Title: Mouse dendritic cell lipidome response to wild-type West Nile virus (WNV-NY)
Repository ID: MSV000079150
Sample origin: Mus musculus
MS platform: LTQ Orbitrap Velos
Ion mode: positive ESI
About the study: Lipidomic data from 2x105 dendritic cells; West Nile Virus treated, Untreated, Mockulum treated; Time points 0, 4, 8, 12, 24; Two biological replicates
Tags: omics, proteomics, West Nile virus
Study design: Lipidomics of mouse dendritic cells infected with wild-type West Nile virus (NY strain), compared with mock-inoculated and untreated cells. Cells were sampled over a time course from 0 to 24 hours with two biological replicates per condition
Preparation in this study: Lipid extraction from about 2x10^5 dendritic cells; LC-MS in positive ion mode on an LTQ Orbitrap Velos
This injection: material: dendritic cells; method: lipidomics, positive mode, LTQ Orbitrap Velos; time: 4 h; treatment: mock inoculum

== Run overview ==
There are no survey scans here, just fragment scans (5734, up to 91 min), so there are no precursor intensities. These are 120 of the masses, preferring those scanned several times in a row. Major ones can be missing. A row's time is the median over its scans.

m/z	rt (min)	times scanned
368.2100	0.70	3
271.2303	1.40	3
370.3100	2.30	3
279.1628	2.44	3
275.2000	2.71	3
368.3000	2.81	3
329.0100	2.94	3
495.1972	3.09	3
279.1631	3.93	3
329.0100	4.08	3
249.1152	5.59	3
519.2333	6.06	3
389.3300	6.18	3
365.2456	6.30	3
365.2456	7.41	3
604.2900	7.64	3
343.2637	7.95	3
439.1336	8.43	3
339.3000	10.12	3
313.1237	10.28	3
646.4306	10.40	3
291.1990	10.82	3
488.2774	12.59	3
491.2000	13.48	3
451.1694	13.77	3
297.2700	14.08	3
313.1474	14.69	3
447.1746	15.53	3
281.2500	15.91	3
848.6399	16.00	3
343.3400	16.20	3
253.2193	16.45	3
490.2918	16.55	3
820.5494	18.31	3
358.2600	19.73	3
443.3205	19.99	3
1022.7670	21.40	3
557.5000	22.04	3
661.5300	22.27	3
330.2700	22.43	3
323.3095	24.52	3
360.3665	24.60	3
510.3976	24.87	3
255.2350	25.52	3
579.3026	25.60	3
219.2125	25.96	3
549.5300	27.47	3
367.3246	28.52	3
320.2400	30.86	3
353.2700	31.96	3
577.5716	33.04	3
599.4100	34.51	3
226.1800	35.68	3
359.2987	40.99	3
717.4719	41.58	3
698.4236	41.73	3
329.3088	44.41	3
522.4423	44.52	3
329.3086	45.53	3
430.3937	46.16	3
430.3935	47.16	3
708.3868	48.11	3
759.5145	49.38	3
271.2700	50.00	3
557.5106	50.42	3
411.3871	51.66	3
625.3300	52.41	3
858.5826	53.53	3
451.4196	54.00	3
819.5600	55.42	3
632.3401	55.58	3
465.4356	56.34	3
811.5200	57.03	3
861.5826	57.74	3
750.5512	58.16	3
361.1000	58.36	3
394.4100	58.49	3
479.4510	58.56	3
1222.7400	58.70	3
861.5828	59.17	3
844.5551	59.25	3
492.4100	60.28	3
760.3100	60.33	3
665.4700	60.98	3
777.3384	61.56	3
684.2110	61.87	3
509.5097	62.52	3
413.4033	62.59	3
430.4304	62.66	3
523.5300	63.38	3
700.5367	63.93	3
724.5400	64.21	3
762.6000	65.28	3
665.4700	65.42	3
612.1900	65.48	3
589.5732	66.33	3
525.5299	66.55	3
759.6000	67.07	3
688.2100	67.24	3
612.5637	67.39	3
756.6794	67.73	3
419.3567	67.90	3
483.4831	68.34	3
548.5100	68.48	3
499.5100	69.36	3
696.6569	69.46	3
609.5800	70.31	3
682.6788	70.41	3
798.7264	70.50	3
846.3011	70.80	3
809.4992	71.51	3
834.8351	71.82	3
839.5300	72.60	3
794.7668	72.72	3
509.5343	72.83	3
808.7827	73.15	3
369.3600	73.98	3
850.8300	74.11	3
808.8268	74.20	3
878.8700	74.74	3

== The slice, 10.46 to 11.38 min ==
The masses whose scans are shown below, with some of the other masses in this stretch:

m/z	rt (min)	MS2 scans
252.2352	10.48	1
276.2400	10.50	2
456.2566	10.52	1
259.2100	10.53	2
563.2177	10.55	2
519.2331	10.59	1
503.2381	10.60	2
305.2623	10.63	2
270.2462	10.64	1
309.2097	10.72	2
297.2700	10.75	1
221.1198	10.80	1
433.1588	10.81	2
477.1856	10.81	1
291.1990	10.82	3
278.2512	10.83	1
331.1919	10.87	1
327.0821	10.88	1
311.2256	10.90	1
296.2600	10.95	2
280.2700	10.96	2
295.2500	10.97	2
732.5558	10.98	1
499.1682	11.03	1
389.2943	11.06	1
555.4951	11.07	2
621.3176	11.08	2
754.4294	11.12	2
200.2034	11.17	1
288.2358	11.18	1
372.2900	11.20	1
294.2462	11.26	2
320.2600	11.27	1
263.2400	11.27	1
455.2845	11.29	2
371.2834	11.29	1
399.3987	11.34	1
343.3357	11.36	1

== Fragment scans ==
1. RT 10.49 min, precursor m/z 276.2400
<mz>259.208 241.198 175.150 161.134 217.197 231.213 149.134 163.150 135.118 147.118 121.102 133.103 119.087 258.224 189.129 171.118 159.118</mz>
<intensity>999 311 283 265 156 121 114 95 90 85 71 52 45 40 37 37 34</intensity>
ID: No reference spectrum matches. No formula scored well.

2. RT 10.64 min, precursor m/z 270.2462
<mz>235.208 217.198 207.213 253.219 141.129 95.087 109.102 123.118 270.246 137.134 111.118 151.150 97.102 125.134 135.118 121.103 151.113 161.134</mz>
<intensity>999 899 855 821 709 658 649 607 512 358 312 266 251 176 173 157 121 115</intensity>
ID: The ion is C16H32NO2+.
Annotated peaks:
  95.087: C7H11+
  97.102: C7H13+
  109.102: C8H13+
  111.118: C8H15+
  121.103: C9H13+
  123.118: C9H15+
  125.134: C9H17+
  135.118: C10H15+
  137.134: C10H17+
  141.129: C9H17O+
  151.150: C11H19+
  207.213: C15H27+ (CH5NO2 lost)
  217.198: C16H25+ (2 H2O + NH3 lost)
  235.208: C16H27O+ (H2O + NH3 lost)
  253.219: C16H29O2+ (NH3 lost)
  270.246: precursor

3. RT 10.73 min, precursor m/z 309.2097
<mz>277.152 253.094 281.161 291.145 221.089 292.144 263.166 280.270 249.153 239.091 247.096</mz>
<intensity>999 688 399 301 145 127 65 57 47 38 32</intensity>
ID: The ion is C18H29O4+. A better scan would help confirm this. Much of the strong signal is not assigned to this ion.

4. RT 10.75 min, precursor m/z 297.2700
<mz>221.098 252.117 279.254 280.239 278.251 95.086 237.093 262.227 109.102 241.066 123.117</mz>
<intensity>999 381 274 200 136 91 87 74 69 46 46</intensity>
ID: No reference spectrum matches. No formula scored well. Small ions: 95.086 C7H11+.

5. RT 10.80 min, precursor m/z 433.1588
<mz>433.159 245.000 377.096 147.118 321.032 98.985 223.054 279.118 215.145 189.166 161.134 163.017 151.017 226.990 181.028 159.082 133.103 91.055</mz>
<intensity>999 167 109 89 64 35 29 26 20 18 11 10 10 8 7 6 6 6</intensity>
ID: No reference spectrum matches. No formula scored well. Neutral losses: C4H8 to 377.096. Small ions: 161.134 C12H17+, 147.118 C11H15+.

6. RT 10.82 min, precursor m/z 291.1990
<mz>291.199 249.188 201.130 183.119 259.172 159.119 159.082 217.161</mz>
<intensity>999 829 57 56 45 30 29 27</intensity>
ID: The ion is C18H27O3+.
Annotated peaks:
  201.130: C14H17O+ (C4H10O2 lost)
  249.188: C16H25O2+ (C2H2O lost)
  259.172: C17H23O2+ (CH4O lost)
  291.199: precursor

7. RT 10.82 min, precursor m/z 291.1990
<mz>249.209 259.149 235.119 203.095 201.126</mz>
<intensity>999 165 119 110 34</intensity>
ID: The ion is C18H27O3+. A better scan would help confirm this. Much of the strong signal is not assigned to this ion.

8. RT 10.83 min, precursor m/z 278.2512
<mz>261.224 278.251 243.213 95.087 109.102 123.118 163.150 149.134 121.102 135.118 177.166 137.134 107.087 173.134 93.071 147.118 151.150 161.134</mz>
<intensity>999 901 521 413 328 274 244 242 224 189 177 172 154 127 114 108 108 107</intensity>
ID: The ion is C18H32NO+.
Annotated peaks:
  93.071: C7H9+
  95.087: C7H11+
  107.087: C8H11+
  109.102: C8H13+
  121.102: C9H13+
  123.118: C9H15+
  135.118: C10H15+
  137.134: C10H17+
  147.118: C11H15+
  149.134: C11H17+
  151.150: C11H19+
  161.134: C12H17+
  163.150: C12H19+
  177.166: C13H21+
  243.213: C18H27+ (H2O + NH3 lost)
  261.224: C18H29O+ (NH3 lost)
  278.251: precursor

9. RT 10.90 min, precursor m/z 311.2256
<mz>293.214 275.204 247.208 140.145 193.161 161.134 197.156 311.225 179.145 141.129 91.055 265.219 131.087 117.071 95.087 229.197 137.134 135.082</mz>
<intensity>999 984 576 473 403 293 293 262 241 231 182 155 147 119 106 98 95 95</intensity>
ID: Likely formula C18H30O4 ([M+H]+, ion C18H31O4+).
Annotated peaks:
  91.055: C7H7+
  95.087: C7H11+
  117.071: C9H9+
  131.087: C10H11+
  135.082: C9H11O+
  137.134: C10H17+
  141.129: C9H17O+
  161.134: C12H17+
  179.145: C12H19O+
  193.161: C13H21O+
  197.156: C12H21O2+
  229.197: C17H25+
  247.208: C17H27O+ (CH2O2 + H2O lost)
  265.219: C17H29O2+ (CH2O2 lost)
  275.204: C18H27O2+ (2 H2O lost)
  293.214: C18H29O3+ (H2O lost)
  311.225: precursor

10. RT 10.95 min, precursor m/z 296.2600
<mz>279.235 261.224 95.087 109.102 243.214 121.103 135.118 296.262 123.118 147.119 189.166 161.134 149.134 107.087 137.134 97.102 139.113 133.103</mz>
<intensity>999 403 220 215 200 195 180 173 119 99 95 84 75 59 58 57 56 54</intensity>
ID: The ion is C18H34NO2+. Class: Fatty Acyls.
Annotated peaks:
  95.087: C7H11+
  97.102: C7H13+
  107.087: C8H11+
  109.102: C8H13+
  121.103: C9H13+
  123.118: C9H15+
  133.103: C10H13+
  135.118: C10H15+
  137.134: C10H17+
  139.113: C9H15O+
  147.119: C11H15+
  149.134: C11H17+
  161.134: C12H17+
  243.214: C18H27+ (2 H2O + NH3 lost)
  261.224: C18H29O+ (H2O + NH3 lost)
  279.235: C18H31O2+ (NH3 lost)
  296.262: precursor

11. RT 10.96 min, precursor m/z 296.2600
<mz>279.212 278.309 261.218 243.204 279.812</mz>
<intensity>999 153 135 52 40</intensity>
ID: The ion is C18H34NO2+. A better scan would help confirm this. Much of the strong signal is not assigned to this ion.

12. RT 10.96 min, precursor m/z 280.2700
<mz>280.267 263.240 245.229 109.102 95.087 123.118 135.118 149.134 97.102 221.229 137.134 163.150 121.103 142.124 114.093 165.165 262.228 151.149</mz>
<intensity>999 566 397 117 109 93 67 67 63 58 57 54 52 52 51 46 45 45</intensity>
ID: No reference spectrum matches. No formula scored well.

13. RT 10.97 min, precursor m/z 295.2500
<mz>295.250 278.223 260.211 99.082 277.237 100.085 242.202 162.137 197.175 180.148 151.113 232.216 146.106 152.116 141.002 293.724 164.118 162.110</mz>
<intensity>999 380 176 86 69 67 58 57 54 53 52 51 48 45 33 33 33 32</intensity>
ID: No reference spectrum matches. Ranked ion formulas (unconfirmed): C14H32N4NaO+ 0.31. Neutral losses: NH3 to 278.223.

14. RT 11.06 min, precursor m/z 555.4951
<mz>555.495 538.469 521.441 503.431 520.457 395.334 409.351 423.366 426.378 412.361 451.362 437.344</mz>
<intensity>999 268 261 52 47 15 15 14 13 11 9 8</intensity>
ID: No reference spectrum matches. Ranked ion formulas (unconfirmed): C36H63N2O2+ 0.55. If C36H63N2O2+: peaks explained: 538.469 C36H60NO2+, 520.457 C36H58NO+, 426.378 C29H48NO+, 423.366 C30H47O+, 412.361 C28H46NO+, 409.351 C29H45O+, 395.334 C28H43O+. Neutral losses: NH3 to 538.469, H2O + NH3 to 520.457.

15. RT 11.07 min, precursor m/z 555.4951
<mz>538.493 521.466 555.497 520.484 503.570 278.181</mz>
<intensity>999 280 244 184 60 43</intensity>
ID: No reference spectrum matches. Ranked ion formulas (unconfirmed): C36H63N2O2+ 0.11.

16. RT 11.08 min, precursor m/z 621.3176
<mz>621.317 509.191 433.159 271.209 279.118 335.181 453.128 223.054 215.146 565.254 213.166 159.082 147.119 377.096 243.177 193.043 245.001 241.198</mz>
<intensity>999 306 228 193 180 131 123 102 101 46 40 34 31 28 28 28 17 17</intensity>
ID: Likely formula C33H50O7P2 ([M+H]+, ion C33H51O7P2+). Class: Benzene and substituted derivatives.
Annotated peaks:
  147.119: C11H15+
  159.082: C11H11O+
  213.166: C16H21+
  215.146: C15H19O+
  223.054: C11H12O3P+
  241.198: C18H25+
  243.177: C17H23O+
  245.001: C5H11O7P2+
  271.209: C19H27O+
  279.118: C15H20O3P+
  377.096: C15H23O7P2+
  433.159: C19H31O7P2+
  453.128: C21H27O7P2+
  509.191: C25H35O7P2+
  565.254: C29H43O7P2+ (C4H8 lost)
  621.317: precursor

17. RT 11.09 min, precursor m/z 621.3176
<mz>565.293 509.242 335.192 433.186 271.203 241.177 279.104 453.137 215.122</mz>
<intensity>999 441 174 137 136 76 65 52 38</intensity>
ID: Likely formula C33H50O7P2 ([M+H]+, ion C33H51O7P2+). Class: Benzene and substituted derivatives. A better scan would help confirm this.
Chance of each structure for C33H50O7P2 [M+H]+:
  0.29 CC(C)(C)c1ccc(OP2OCC3(CO2)COP(=O)(Oc2ccc(C(C)(C)C)cc2C(C)(C)C)OC3)c(C(C)(C)C)c1
  0.03 CC(C)(C)c1ccc(OP2(=O)OCC3(CO2)COP(=O)(c2ccc(C(C)(C)C)cc2C(C)(C)C)OC3)c(C(C)(C)C)c1 (in silico)
  0.68 not listed
Annotated peaks:
  335.192: C16H33O3P2+
  509.242: C30H39O3P2+
  565.293: C30H47O6P2+ (C3H4O lost)

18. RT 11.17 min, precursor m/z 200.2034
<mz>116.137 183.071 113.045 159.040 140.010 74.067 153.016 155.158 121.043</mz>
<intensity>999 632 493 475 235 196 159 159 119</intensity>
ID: Ion formula probably C12H26NO+. Much of the strong signal is not assigned to this ion.

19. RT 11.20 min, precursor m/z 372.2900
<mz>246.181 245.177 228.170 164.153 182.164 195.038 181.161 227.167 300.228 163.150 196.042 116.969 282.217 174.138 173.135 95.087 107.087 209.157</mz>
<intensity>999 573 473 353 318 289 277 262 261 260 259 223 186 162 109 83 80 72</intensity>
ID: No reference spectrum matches. No formula scored well. Small ions: 173.135 C13H17+, 163.150 C12H19+, 107.087 C8H11+, 95.087 C7H11+.

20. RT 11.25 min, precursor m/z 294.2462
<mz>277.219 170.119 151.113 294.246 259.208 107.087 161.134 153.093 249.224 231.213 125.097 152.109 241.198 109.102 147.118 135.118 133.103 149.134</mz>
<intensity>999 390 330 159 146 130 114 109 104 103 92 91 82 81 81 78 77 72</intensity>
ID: Ion formula probably C18H32NO2+.
Annotated peaks:
  107.087: C8H11+
  109.102: C8H13+
  125.097: C8H13O+
  133.103: C10H13+
  135.118: C10H15+
  147.118: C11H15+
  149.134: C11H17+
  151.113: C10H15O+
  152.109: C9H14NO+
  153.093: C9H13O2+
  161.134: C12H17+
  170.119: C9H16NO2+
  231.213: C17H27+ (CH5NO2 lost)
  241.198: C18H25+ (2 H2O + NH3 lost)
  249.224: C17H29O+ (CH3NO lost)
  259.208: C18H27O+ (H2O + NH3 lost)
  277.219: C18H29O2+ (NH3 lost)
  294.246: precursor

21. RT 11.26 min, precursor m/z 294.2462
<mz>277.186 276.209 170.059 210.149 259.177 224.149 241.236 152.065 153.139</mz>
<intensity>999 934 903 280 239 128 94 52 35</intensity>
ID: Ion formula probably C18H32NO2+. A better scan would help confirm this. Much of the strong signal is not assigned to this ion.

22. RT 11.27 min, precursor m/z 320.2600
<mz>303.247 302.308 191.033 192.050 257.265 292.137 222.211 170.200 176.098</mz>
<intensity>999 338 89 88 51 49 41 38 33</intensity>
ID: Ion formula probably C20H34NO2+.

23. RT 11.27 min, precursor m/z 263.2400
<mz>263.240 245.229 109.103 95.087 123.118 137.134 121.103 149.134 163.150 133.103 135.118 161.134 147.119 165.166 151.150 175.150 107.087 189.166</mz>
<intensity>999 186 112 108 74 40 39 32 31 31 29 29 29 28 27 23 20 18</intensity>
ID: The ion is C18H31O+. Class: Fatty Acyls.
Annotated peaks:
  95.087: C7H11+
  107.087: C8H11+
  109.103: C8H13+
  121.103: C9H13+
  123.118: C9H15+
  133.103: C10H13+
  135.118: C10H15+
  137.134: C10H17+
  147.119: C11H15+
  149.134: C11H17+
  151.150: C11H19+
  161.134: C12H17+
  163.150: C12H19+
  165.166: C12H21+ (C6H10O lost)
  175.150: C13H19+ (C5H12O lost)
  189.166: C14H21+ (C4H10O lost)
  245.229: C18H29+ (H2O lost)
  263.240: precursor

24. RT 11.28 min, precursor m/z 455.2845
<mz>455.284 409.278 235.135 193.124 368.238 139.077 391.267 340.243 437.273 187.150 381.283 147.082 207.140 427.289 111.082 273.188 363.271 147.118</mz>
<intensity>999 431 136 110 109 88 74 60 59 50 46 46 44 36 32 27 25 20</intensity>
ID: Ion formula probably C28H39O5+.
Annotated peaks:
  111.082: C7H11O+
  139.077: C8H11O2+
  147.082: C10H11O+
  147.118: C11H15+
  187.150: C14H19+
  193.124: C12H17O2+
  207.140: C13H19O2+
  235.135: C14H19O3+
  273.188: C18H25O2+
  340.243: C23H32O2+•
  363.271: C26H35O+ (C2H4O4 lost)
  368.238: C24H32O3+•
  381.283: C26H37O2+ (C2H2O3 lost)
  391.267: C27H35O2+ (CH2O2 + H2O lost)
  409.278: C27H37O3+ (CH2O2 lost)
  427.289: C27H39O4+ (CO lost)
  437.273: C28H37O4+ (H2O lost)
  455.284: precursor

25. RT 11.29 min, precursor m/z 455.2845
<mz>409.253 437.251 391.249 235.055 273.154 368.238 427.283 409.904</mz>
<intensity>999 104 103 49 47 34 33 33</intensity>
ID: Ion formula probably C28H39O5+. A better scan would help confirm this. Much of the strong signal is not assigned to this ion.

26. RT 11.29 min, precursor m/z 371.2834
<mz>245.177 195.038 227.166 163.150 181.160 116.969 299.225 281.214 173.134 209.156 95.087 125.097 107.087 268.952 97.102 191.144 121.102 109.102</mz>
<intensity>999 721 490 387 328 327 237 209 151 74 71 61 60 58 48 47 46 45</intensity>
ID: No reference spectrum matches. No formula scored well. Small ions: 163.150 C12H19+, 107.087 C8H11+, 95.087 C7H11+.

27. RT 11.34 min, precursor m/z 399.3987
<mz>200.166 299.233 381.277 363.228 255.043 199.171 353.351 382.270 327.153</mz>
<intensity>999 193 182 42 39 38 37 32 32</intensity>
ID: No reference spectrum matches. Ranked ion formulas (unconfirmed): C24H51N2O2+ 0.11.

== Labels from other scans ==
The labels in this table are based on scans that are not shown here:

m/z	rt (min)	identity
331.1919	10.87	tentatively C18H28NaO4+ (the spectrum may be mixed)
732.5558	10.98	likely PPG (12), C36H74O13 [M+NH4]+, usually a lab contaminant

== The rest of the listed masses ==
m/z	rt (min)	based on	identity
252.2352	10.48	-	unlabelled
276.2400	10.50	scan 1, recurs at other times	unlabelled (perhaps background, or a peak's tail)
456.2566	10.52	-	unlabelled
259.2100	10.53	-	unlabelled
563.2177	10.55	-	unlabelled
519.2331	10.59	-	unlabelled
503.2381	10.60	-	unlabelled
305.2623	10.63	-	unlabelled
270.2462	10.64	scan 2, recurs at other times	C16H32NO2+ (perhaps background, or a peak's tail)
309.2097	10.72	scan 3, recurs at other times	probably C18H29O4+ (the spectrum may be mixed) (perhaps background, or a peak's tail)
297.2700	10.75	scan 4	unlabelled
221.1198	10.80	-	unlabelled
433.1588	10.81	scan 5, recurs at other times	unlabelled (perhaps background, or a peak's tail)
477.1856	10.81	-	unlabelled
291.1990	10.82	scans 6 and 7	C18H27O3+
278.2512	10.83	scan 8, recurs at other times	C18H32NO+ (perhaps background, or a peak's tail)
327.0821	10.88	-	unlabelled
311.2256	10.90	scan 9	probably C18H30O4 [M+H]+
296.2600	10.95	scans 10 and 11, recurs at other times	C18H34NO2+ (perhaps background, or a peak's tail)
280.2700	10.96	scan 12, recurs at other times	unlabelled (perhaps background, or a peak's tail)
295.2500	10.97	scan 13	unlabelled
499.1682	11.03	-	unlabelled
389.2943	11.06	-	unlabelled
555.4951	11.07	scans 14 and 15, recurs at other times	unlabelled (perhaps background, or a peak's tail)
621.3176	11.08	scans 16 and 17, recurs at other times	probably C33H50O7P2 [M+H]+ (perhaps background, or a peak's tail)
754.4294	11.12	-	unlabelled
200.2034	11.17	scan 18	tentatively C12H26NO+ (the spectrum may be mixed)
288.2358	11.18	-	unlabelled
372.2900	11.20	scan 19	unlabelled
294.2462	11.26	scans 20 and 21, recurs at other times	tentatively C18H32NO2+ (perhaps background, or a peak's tail)
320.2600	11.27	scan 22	tentatively C20H34NO2+
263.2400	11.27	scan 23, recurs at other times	C18H31O+ (perhaps background, or a peak's tail)
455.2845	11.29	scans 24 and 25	tentatively C28H39O5+
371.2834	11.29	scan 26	unlabelled
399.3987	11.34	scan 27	unlabelled
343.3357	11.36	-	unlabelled